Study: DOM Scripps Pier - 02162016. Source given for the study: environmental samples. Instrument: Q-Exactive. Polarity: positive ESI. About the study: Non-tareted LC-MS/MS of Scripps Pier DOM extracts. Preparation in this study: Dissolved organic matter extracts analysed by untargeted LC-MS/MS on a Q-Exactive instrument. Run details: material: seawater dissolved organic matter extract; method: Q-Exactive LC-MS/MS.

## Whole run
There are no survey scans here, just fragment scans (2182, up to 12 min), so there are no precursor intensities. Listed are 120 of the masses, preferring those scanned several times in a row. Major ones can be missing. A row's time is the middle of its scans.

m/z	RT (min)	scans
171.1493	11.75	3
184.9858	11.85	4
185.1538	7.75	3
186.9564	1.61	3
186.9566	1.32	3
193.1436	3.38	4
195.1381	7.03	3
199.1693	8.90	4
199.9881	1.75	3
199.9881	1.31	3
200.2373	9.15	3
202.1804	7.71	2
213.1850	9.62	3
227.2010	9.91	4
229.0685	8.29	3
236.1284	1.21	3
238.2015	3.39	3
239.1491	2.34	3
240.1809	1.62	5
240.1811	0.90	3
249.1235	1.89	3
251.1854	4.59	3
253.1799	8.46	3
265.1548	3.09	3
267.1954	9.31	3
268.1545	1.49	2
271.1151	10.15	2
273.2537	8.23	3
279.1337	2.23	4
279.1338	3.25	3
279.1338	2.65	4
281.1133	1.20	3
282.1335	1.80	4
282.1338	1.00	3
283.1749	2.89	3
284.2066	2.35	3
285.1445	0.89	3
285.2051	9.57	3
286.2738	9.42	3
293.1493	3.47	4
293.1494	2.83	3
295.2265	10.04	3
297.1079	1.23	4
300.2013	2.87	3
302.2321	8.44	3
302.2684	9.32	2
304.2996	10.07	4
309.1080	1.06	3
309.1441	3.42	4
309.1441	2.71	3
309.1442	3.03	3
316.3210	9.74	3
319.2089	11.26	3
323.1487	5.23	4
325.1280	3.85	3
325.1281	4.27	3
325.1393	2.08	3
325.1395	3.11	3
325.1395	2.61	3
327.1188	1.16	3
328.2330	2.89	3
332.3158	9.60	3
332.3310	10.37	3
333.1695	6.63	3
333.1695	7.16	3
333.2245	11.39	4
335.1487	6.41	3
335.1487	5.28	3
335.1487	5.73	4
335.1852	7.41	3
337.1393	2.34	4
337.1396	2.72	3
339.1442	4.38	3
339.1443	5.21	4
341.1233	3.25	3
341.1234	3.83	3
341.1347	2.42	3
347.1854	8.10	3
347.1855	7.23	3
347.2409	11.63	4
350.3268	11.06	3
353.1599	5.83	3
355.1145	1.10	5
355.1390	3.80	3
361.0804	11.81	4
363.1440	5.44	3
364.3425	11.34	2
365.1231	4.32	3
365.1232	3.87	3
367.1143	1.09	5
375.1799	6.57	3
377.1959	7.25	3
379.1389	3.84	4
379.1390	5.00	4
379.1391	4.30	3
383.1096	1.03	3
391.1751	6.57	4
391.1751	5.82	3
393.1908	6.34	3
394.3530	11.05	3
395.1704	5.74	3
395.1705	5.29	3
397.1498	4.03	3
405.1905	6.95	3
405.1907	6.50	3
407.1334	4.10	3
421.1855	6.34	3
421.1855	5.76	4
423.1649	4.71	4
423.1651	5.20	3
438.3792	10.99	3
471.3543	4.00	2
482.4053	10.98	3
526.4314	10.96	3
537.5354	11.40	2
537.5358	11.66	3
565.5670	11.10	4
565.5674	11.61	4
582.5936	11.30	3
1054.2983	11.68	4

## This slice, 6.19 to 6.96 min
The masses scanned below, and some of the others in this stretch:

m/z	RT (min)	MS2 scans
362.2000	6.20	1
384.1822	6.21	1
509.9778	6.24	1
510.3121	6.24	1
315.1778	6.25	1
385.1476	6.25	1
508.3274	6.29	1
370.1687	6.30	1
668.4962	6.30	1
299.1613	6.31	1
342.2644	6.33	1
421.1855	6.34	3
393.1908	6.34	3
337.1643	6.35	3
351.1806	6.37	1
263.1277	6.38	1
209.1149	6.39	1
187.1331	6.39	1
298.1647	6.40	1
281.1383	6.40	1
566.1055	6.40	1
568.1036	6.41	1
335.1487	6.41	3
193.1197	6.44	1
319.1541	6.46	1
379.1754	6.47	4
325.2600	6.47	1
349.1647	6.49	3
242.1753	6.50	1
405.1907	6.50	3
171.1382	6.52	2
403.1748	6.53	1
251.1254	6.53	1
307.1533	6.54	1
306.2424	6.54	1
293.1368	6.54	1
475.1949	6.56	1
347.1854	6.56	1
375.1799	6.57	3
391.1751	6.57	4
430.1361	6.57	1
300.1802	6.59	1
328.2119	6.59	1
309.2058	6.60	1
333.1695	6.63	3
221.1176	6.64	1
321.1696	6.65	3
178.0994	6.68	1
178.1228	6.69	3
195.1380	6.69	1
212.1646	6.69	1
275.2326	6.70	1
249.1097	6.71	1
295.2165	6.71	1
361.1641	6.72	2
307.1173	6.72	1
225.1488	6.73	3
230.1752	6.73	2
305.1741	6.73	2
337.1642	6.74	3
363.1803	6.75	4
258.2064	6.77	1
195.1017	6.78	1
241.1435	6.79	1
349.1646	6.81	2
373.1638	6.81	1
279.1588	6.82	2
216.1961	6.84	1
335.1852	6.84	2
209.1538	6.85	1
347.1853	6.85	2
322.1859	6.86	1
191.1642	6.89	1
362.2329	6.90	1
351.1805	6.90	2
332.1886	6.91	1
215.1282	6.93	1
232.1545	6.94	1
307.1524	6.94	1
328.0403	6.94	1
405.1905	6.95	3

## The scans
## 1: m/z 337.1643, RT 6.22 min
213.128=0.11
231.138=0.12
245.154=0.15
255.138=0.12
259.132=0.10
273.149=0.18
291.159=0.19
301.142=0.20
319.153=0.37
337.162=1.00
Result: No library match. No confident formula. Precursor loses H2O to 319.153, CH2O2 to 291.159, CH2O2 + H2O to 273.149.

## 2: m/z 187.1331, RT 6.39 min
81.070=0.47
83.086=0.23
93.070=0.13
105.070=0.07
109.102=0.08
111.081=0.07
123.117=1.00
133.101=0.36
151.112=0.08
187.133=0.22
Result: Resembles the [M+H]+ spectrum of 3-hydroxy-8-undecenoic acid (CCC=CCCCCC(O)CC(=O)O, m/z 201.1485); the precursor differs by -CH2. That gives C10H18O3 ([M+H]+). Treat the relationship as a lead only.
Peaks:
  81.070 C6H9+
  83.086 C6H11+
  93.070 C7H9+
  105.070 C8H9+
  109.102 C8H13+
  123.117 C9H15+
  133.101 C10H13+
  151.112 C10H15O+
  187.133 C10H19O3+ precursor

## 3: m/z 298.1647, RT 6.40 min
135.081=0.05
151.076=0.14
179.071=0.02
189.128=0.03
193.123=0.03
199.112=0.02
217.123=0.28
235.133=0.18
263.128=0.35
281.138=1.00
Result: C15H24NO5+; most likely C15H20O5 as [M+NH4]+. No structure assigned.
Peaks:
  135.081 C9H11O+
  151.076 C9H11O2+
  217.123 C14H17O2+
  235.133 C14H19O3+
  263.128 C15H19O4+
  281.138 C15H21O5+

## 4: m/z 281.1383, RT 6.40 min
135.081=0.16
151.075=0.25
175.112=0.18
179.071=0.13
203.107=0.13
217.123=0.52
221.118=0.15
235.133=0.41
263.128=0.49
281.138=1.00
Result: Elutes with scan 3, and together they fit one molecule, C15H20O5, as [M+NH4]+ there and [M+H]+ here. That would make the ion C15H21O5+.
Peaks:
  151.075 C9H11O2+
  175.112 C12H15O+
  179.071 C10H11O3+
  203.107 C13H15O2+
  217.123 C14H17O2+
  221.118 C13H17O3+
  235.133 C14H19O3+
  263.128 C15H19O4+
  281.138 C15H21O5+ precursor

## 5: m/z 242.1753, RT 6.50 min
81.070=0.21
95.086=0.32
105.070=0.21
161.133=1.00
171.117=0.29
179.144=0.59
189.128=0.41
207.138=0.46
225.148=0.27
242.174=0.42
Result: Ion formula C13H24NO3+; adduct and structure open.
Peaks:
  81.070 C6H9+
  95.086 C7H11+
  105.070 C8H9+
  161.133 C12H17+
  171.117 C13H15+
  179.144 C12H19O+
  189.128 C13H17O+
  207.138 C13H19O2+
  225.148 C13H21O3+
  242.174 C13H24NO3+ precursor

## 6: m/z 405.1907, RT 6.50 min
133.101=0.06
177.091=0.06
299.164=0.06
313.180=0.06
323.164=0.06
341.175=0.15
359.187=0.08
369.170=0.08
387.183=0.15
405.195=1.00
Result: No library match. No confident formula. Precursor loses 2 H2O to 369.170, CH2O2 to 359.187, CH2O2 + H2O to 341.175. Fragments with one fitting formula: 133.101 C10H13+.

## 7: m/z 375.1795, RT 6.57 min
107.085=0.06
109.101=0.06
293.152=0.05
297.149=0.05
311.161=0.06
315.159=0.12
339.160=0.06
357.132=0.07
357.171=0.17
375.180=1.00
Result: Best ion formula, uncertain: C21H27O6+. A better scan would help confirm this.
Peaks:
  107.085 C8H11+
  109.101 C8H13+
  297.149 C19H21O3+
  315.159 C19H23O4+
  339.160 C21H23O4+
  357.171 C21H25O5+
  375.180 C21H27O6+ precursor
Possible structures for C21H26O6 [M+H]+ (probability):
  CC12OCC3OC(=O)C4CC=C5CC(O)CCC5(C)C4CC=C(C(=O)O1)C32 0.26
  CC12OC=C3CCC4C(CC=C5CC(O)C(=O)CC54C)C(=O)OC(CO1)C32 (in silico) 0.03
  CC12CC(C=O)C(=O)C=C1CCC1C2C(=O)CC2(C)C1CCC2(O)C(=O)O 0.03
  none of these 0.68

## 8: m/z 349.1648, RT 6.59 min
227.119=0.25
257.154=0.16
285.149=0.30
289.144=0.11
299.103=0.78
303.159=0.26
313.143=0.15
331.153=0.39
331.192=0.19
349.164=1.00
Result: Ion formula C19H25O6+; adduct and structure open.
Peaks:
  257.154 C17H21O2+
  285.149 C18H21O3+
  289.144 C17H21O4+
  303.159 C18H23O4+
  313.143 C19H21O4+
  331.153 C19H23O5+
  349.164 C19H25O6+ precursor

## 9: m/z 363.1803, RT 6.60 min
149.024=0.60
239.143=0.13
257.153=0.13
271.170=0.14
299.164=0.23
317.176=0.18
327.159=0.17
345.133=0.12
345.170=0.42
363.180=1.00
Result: C20H27O6+; most likely C20H26O6 as [M+H]+. No structure assigned. A better scan would help confirm this.
Peaks:
  149.024 C8H5O3+
  239.143 C17H19O+
  257.153 C17H21O2+
  271.170 C18H23O2+
  299.164 C19H23O3+
  317.176 C19H25O4+
  327.159 C20H23O4+
  345.170 C20H25O5+
  363.180 C20H27O6+ precursor

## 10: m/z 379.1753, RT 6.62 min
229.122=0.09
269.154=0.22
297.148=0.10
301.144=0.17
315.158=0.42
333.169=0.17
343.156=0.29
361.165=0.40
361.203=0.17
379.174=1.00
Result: C20H27O7+; most likely C20H26O7 as [M+H]+. No structure assigned.
Peaks:
  229.122 C15H17O2+
  269.154 C18H21O2+
  297.148 C19H21O3+
  301.144 C18H21O4+
  333.169 C19H25O5+
  343.156 C20H23O5+
  361.165 C20H25O6+
  379.174 C20H27O7+ precursor

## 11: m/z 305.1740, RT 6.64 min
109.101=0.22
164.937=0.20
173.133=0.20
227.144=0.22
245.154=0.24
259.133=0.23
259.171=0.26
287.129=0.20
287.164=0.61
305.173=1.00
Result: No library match. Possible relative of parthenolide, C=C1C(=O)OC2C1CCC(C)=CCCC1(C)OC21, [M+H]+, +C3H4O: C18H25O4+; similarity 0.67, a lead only. Formula candidates: C18H25O4+ 0.89. If C18H25O4+: fragment formulas: 287.164 C18H23O3+, 259.171 C17H23O2+, 259.133 C16H19O3+, 245.154 C16H21O2+, 227.144 C16H19O+, 173.133 C13H17+, 109.101 C8H13+. Precursor loses H2O to 287.164, C2H6O to 259.133, C2H4O2 to 245.154.

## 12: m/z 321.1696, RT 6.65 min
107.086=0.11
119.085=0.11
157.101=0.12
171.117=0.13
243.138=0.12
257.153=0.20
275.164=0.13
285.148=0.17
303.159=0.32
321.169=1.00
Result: C18H25O5+; most likely C18H24O5 as [M+H]+. No structure assigned.
Peaks:
  107.086 C8H11+
  119.085 C9H11+
  157.101 C12H13+
  171.117 C13H15+
  243.138 C16H19O2+
  275.164 C17H23O3+
  285.148 C18H21O3+
  303.159 C18H23O4+
  321.169 C18H25O5+ precursor

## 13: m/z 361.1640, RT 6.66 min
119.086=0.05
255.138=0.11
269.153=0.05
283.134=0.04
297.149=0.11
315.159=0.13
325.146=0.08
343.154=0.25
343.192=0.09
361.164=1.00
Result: C20H25O6+; most likely C20H24O6 as [M+H]+. No structure assigned.
Peaks:
  119.086 C9H11+
  255.138 C17H19O2+
  269.153 C18H21O2+
  283.134 C18H19O3+
  297.149 C19H21O3+
  315.159 C19H23O4+
  343.154 C20H23O5+
  361.164 C20H25O6+ precursor

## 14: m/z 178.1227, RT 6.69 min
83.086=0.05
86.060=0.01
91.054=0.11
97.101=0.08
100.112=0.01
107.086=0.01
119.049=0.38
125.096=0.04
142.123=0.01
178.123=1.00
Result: Ion formula C11H16NO+; adduct and structure open.
Peaks:
  83.086 C6H11+
  91.054 C7H7+
  97.101 C7H13+
  119.049 C8H7O+
  125.096 C8H13O+
  178.123 C11H16NO+ precursor
Possible structures for C11H16NO [M]+ (probability):
  trimethyl(phenacyl)azanium, C[N+](C)(C)CC(=O)c1ccccc1 0.31
  none of these 0.69

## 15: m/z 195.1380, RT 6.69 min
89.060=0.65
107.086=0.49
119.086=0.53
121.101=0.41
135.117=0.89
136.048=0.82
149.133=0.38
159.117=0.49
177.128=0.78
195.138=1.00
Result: C12H19O2+; most likely C12H18O2 as [M+H]+. No structure assigned.
Peaks:
  107.086 C8H11+
  119.086 C9H11+
  121.101 C9H13+
  135.117 C10H15+
  149.133 C11H17+
  159.117 C12H15+
  177.128 C12H17O+
  195.138 C12H19O2+ precursor

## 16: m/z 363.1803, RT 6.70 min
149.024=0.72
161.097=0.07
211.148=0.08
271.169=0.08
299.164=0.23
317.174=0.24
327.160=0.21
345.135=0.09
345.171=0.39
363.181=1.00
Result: C20H27O6+; most likely C20H26O6 as [M+H]+. No structure assigned.
Peaks:
  149.024 C8H5O3+
  161.097 C11H13O+
  211.148 C16H19+
  271.169 C18H23O2+
  299.164 C19H23O3+
  327.160 C20H23O4+
  345.171 C20H25O5+
  363.181 C20H27O6+ precursor

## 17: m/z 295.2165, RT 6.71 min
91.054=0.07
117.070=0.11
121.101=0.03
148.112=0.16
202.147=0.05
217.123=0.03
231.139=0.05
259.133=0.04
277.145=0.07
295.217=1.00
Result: Ion formula C20H27N2+; adduct and structure open.
Peaks:
  91.054 C7H7+
  117.070 C9H9+
  121.101 C9H13+
  148.112 C10H14N+
  202.147 C13H18N2+•
  295.217 C20H27N2+ precursor

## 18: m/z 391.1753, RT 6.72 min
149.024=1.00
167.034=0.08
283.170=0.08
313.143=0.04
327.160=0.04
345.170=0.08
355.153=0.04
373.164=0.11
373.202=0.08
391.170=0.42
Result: C21H27O7+; most likely C21H26O7 as [M+H]+. No structure assigned.
Peaks:
  149.024 C8H5O3+
  167.034 C8H7O4+
  283.170 C19H23O2+
  345.170 C20H25O5+

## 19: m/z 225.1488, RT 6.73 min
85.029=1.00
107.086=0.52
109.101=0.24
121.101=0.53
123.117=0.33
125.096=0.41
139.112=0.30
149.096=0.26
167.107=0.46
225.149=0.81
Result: Ion formula C13H21O3+; adduct and structure open.
Peaks:
  85.029 C4H5O2+
  107.086 C8H11+
  109.101 C8H13+
  121.101 C9H13+
  123.117 C9H15+
  125.096 C8H13O+
  139.112 C9H15O+
  149.096 C10H13O+
  167.107 C10H15O2+
  225.149 C13H21O3+ precursor

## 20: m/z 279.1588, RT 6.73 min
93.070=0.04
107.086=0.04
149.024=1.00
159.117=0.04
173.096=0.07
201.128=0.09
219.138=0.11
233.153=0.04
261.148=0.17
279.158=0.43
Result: Ion formula C16H23O4+; adduct and structure open. Likely class: Benzene and substituted derivatives.
Peaks:
  93.070 C7H9+
  107.086 C8H11+
  149.024 C8H5O3+
  159.117 C12H15+
  173.096 C12H13O+
  201.128 C14H17O+
  219.138 C14H19O2+
  233.153 C15H21O2+
  279.158 C16H23O4+ precursor

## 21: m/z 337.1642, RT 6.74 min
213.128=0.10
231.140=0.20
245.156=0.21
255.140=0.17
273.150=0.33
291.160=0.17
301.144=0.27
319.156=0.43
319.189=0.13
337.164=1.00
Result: C18H25O6+; most likely C18H24O6 as [M+H]+. No structure assigned.
Peaks:
  213.128 C15H17O+
  273.150 C17H21O3+
  291.160 C17H23O4+
  301.144 C18H21O4+
  319.156 C18H23O5+
  337.164 C18H25O6+ precursor

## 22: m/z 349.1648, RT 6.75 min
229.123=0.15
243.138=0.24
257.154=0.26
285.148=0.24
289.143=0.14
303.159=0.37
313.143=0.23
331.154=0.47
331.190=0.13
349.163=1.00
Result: C19H25O6+; most likely C19H24O6 as [M+H]+. No structure assigned.
Peaks:
  229.123 C15H17O2+
  243.138 C16H19O2+
  257.154 C17H21O2+
  285.148 C18H21O3+
  289.143 C17H21O4+
  303.159 C18H23O4+
  313.143 C19H21O4+
  331.154 C19H23O5+
  349.163 C19H25O6+ precursor
Possible structures for C19H24O6 [M+H]+ (probability):
  Eurycomalactone, CC1=CC(=O)C(O)C2(C)C1CC(=O)C1(C)C3C(=O)OC(C3C)C(O)C12 0.15
  CC(C)C1OC(=O)C=C2C3(C)CCC(O)C4(C)C(=O)OC(C34)C3OC213 0.03
  none of these 0.82

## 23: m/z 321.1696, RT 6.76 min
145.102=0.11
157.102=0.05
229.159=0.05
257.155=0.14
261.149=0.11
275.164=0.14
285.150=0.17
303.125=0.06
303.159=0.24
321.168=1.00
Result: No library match. No confident formula. Precursor loses H2O to 303.159, 2 H2O to 285.150, CH2O2 to 275.164, C2H4O2 to 261.149. Fragments with one fitting formula: 157.102 C12H13+, 145.102 C11H13+.

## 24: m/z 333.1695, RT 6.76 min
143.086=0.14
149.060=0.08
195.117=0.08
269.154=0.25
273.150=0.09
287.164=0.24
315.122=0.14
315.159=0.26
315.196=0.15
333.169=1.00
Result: Ion formula C19H25O5+; adduct and structure open.
Peaks:
  143.086 C11H11+
  149.060 C9H9O2+
  195.117 C15H15+
  269.154 C18H21O2+
  273.150 C17H21O3+
  287.164 C18H23O3+
  315.159 C19H23O4+
  333.169 C19H25O5+ precursor

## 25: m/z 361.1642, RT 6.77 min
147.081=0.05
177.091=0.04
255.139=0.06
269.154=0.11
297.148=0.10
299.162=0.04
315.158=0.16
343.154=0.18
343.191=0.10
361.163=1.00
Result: C20H25O6+; most likely C20H24O6 as [M+H]+. No structure assigned.
Peaks:
  147.081 C10H11O+
  177.091 C11H13O2+
  255.139 C17H19O2+
  269.154 C18H21O2+
  297.148 C19H21O3+
  343.154 C20H23O5+
  361.163 C20H25O6+ precursor
Possible structures for C20H24O6 [M+H]+ (probability):
  CC12CCC3C(=CC4OC(=O)C5(C)C4C34CCC5(O)OC4)C1OCC2=O 0.06
  Quassinol, CC1=C(O)C2OC3(O)C(=O)CC(C)C4CC5OC(=O)C=C1C5(C)C2C43C 0.04
  none of these 0.90

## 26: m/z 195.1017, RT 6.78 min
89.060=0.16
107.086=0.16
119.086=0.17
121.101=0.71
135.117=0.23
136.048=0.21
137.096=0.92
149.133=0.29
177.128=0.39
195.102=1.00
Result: C11H15O3+; most likely C11H14O3 as [M+H]+. No structure assigned.
Peaks:
  107.086 C8H11+
  119.086 C9H11+
  121.101 C9H13+
  137.096 C9H13O+
  195.102 C11H15O3+ precursor

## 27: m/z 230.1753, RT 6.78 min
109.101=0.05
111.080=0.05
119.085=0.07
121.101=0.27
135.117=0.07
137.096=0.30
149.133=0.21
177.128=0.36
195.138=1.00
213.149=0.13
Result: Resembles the [M+NH4]+ spectrum of 2-((1S)-1-Hydroxypentyl)-4-methoxy-2,3-dihydropyran-6-one (CCCCC(O)C1CC(OC)=CC(=O)O1, m/z 232.1543); the precursor differs by +CH2 -O. Likely C12H20O3, observed as [M+NH4]+. Treat the relationship as a lead only.
Peaks:
  109.101 C8H13+
  111.080 C7H11O+
  119.085 C9H11+
  121.101 C9H13+
  135.117 C10H15+
  137.096 C9H13O+
  149.133 C11H17+
  177.128 C12H17O+
  195.138 C12H19O2+
  213.149 C12H21O3+

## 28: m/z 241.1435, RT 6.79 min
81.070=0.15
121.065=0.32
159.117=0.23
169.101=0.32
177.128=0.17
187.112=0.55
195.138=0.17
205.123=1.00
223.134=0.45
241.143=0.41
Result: Ion formula C13H21O4+; adduct and structure open.
Peaks:
  81.070 C6H9+
  121.065 C8H9O+
  159.117 C12H15+
  169.101 C13H13+
  177.128 C12H17O+
  187.112 C13H15O+
  195.138 C12H19O2+
  205.123 C13H17O2+
  223.134 C13H19O3+
  241.143 C13H21O4+ precursor

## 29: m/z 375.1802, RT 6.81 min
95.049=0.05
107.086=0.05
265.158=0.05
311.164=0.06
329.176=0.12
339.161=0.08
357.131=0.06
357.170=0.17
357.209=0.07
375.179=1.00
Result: C21H27O6+; most likely C21H26O6 as [M+H]+. No structure assigned.
Peaks:
  95.049 C6H7O+
  107.086 C8H11+
  311.164 C20H23O3+
  329.176 C20H25O4+
  357.170 C21H25O5+
  375.179 C21H27O6+ precursor
Possible structures for C21H26O6 [M+H]+ (probability):
  CC12OCC3OC(=O)C4CC=C5CC(O)CCC5(C)C4CC=C(C(=O)O1)C32 0.08
  C=C1OC2CC3C4(C)CC(c5ccoc5)OC(=O)C4CCC3(C)C1(O)C2O 0.07
  C=C1C=C(C)C2CC3OC(=O)CC4C(=C)C(O)C5(O)OCC34C5C2(C)C1O 0.04
  none of these 0.81

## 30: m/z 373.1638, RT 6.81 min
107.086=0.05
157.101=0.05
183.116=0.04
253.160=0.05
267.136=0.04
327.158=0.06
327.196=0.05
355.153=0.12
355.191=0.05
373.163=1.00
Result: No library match. Formula candidates: C20H22N4NaO2+ 0.08. Precursor loses H2O to 355.153, CH2O2 to 327.158. Fragments with one fitting formula: 157.101 C12H13+, 107.086 C8H11+.

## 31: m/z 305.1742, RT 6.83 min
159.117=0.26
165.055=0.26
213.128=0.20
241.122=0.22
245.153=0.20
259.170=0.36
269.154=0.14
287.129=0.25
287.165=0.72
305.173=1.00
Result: Ion formula C18H25O4+; adduct and structure open.
Peaks:
  159.117 C12H15+
  165.055 C9H9O3+
  213.128 C15H17O+
  241.122 C16H17O2+
  259.170 C17H23O2+
  269.154 C18H21O2+
  287.165 C18H23O3+
  305.173 C18H25O4+ precursor

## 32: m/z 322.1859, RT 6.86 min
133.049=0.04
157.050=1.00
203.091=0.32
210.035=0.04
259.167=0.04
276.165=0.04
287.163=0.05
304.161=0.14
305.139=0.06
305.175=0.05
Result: C14H28NO7+; most likely C14H24O7 as [M+NH4]+. No structure assigned.
Peaks:
  157.050 C7H9O4+
  203.091 C9H15O5+

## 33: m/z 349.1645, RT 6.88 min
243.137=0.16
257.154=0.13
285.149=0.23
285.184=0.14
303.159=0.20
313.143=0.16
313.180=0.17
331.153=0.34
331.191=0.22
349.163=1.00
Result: C19H25O6+; most likely C19H24O6 as [M+H]+. No structure assigned.
Peaks:
  257.154 C17H21O2+
  285.149 C18H21O3+
  303.159 C18H23O4+
  313.143 C19H21O4+
  331.153 C19H23O5+
  349.163 C19H25O6+ precursor

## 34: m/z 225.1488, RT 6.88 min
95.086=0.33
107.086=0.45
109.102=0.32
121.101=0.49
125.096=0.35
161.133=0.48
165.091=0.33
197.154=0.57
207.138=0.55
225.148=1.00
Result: C13H21O3+; most likely C13H20O3 as [M+H]+. No structure assigned.
Peaks:
  95.086 C7H11+
  107.086 C8H11+
  109.102 C8H13+
  121.101 C9H13+
  125.096 C8H13O+
  161.133 C12H17+
  165.091 C10H13O2+
  197.154 C12H21O2+
  207.138 C13H19O2+
  225.148 C13H21O3+ precursor

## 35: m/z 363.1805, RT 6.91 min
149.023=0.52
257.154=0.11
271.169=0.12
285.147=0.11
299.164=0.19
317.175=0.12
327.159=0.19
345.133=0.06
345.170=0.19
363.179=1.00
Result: C20H27O6+; most likely C20H26O6 as [M+H]+. No structure assigned.
Peaks:
  149.023 C8H5O3+
  257.154 C17H21O2+
  271.169 C18H23O2+
  299.164 C19H23O3+
  317.175 C19H25O4+
  327.159 C20H23O4+
  345.170 C20H25O5+
  363.179 C20H27O6+ precursor

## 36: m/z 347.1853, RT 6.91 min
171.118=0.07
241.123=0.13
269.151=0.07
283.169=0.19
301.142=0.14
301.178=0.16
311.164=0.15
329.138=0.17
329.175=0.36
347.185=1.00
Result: Ion formula C20H27O5+; adduct and structure open.
Peaks:
  171.118 C13H15+
  241.123 C16H17O2+
  283.169 C19H23O2+
  311.164 C20H23O3+
  329.175 C20H25O4+
  347.185 C20H27O5+ precursor

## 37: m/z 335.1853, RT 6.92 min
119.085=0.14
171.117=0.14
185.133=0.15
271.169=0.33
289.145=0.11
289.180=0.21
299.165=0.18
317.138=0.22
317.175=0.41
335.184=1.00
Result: Ion formula C19H27O5+; adduct and structure open.
Peaks:
  119.085 C9H11+
  171.117 C13H15+
  185.133 C14H17+
  271.169 C18H23O2+
  289.145 C17H21O4+
  289.180 C18H25O3+
  299.165 C19H23O3+
  317.175 C19H25O4+
  335.184 C19H27O5+ precursor

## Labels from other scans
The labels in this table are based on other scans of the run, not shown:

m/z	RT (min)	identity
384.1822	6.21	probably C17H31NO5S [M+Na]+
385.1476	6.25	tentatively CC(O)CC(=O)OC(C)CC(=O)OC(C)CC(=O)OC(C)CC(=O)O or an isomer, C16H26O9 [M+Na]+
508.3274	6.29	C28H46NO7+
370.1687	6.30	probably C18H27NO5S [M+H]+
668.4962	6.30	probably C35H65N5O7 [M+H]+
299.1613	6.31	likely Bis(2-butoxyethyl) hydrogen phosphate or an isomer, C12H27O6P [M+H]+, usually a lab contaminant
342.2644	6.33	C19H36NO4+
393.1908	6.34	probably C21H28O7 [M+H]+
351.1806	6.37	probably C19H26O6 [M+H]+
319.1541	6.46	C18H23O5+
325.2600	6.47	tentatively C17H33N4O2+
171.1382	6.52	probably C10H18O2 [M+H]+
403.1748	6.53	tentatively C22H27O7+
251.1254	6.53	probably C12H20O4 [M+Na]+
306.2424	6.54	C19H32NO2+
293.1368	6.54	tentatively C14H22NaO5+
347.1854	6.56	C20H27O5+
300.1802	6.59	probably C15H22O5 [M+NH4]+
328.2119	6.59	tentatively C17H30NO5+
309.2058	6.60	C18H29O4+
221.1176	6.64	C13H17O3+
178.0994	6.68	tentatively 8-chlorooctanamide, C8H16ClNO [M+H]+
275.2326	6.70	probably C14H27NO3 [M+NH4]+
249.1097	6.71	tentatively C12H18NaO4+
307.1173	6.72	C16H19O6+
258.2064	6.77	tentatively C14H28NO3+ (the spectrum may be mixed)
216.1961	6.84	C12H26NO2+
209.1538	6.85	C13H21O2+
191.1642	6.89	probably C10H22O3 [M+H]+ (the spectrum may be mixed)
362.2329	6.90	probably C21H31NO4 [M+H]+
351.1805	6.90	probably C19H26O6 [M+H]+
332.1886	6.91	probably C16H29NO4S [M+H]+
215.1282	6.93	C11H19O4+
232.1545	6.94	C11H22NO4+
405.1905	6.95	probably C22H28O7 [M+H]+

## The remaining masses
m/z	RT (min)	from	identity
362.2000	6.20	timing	probably [M+H]+ of the molecule that gives 384.1822 (C17H31NO5S)
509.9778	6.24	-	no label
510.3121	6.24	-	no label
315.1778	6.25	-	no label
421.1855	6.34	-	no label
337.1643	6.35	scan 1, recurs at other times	no label (perhaps background, or a peak's tail)
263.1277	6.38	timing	probably [M+H-H2O]+ of the molecule that gives 281.1383 (C15H20O5)
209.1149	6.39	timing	probably [M+Na]+ of the molecule that gives 187.1331 (C10H18O3)
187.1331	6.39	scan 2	probably C10H18O3 [M+H]+
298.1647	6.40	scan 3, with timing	probably [M+NH4]+ of the molecule that gives 281.1383 (C15H20O5)
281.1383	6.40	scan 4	probably C15H20O5 [M+H]+
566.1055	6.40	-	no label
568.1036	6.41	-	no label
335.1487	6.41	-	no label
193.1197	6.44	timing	probably [M+Na]+ of the molecule that gives 171.1382 (C10H18O2)
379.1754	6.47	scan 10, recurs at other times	probably C20H26O7 [M+H]+ (perhaps background, or a peak's tail)
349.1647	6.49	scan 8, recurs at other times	C19H25O6+ (perhaps background, or a peak's tail)
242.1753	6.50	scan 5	C13H24NO3+
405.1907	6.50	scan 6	no label
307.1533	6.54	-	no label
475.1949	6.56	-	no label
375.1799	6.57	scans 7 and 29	probably C21H26O6 [M+H]+
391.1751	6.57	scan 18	probably C21H26O7 [M+H]+
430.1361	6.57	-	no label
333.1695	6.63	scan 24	C19H25O5+
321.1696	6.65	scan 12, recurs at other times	probably C18H24O5 [M+H]+ (perhaps background, or a peak's tail)
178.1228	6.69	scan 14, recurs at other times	C11H16NO+ (perhaps background, or a peak's tail)
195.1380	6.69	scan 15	probably C12H18O2 [M+H]+
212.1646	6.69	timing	probably [M+NH4]+ of the molecule that gives 195.1380 (C12H18O2)
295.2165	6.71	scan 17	C20H27N2+
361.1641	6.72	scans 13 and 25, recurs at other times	probably C20H24O6 [M+H]+ (perhaps background, or a peak's tail)
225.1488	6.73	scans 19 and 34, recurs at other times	probably C13H20O3 [M+H]+ (perhaps background, or a peak's tail)
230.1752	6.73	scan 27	probably C12H20O3 [M+NH4]+
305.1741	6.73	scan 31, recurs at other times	C18H25O4+ (perhaps background, or a peak's tail)
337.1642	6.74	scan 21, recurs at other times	probably C18H24O6 [M+H]+ (perhaps background, or a peak's tail)
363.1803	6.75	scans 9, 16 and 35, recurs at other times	probably C20H26O6 [M+H]+ (perhaps background, or a peak's tail)
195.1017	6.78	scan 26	probably C11H14O3 [M+H]+
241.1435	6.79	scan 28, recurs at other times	C13H21O4+ (perhaps background, or a peak's tail)
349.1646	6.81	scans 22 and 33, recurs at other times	probably C19H24O6 [M+H]+ (perhaps background, or a peak's tail)
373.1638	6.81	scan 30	no label
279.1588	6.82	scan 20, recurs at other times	C16H23O4+ (perhaps background, or a peak's tail)
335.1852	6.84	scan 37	C19H27O5+
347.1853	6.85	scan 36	C20H27O5+
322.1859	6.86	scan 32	probably C14H24O7 [M+NH4]+
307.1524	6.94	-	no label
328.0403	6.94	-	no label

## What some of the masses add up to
- At 6.21 min, 2 masses probably come from one molecule, C17H31NO5S: 384.1822 [M+Na]+ and 362.2000 [M+H]+.
- At 6.39 min, 2 masses probably come from one molecule, C10H18O3: 187.1331 [M+H]+ and 209.1149 [M+Na]+.
- At 6.40 min, 3 masses probably come from one molecule, C15H20O5: 281.1383 [M+H]+, 298.1647 [M+NH4]+ and 263.1277 [M+H-H2O]+.
- At 6.52 min, 2 masses probably come from one molecule, C10H18O2: 171.1382 [M+H]+ and 193.1197 [M+Na]+.
- At 6.69 min, 2 masses probably come from one molecule, C12H18O2: 195.1380 [M+H]+ and 212.1646 [M+NH4]+.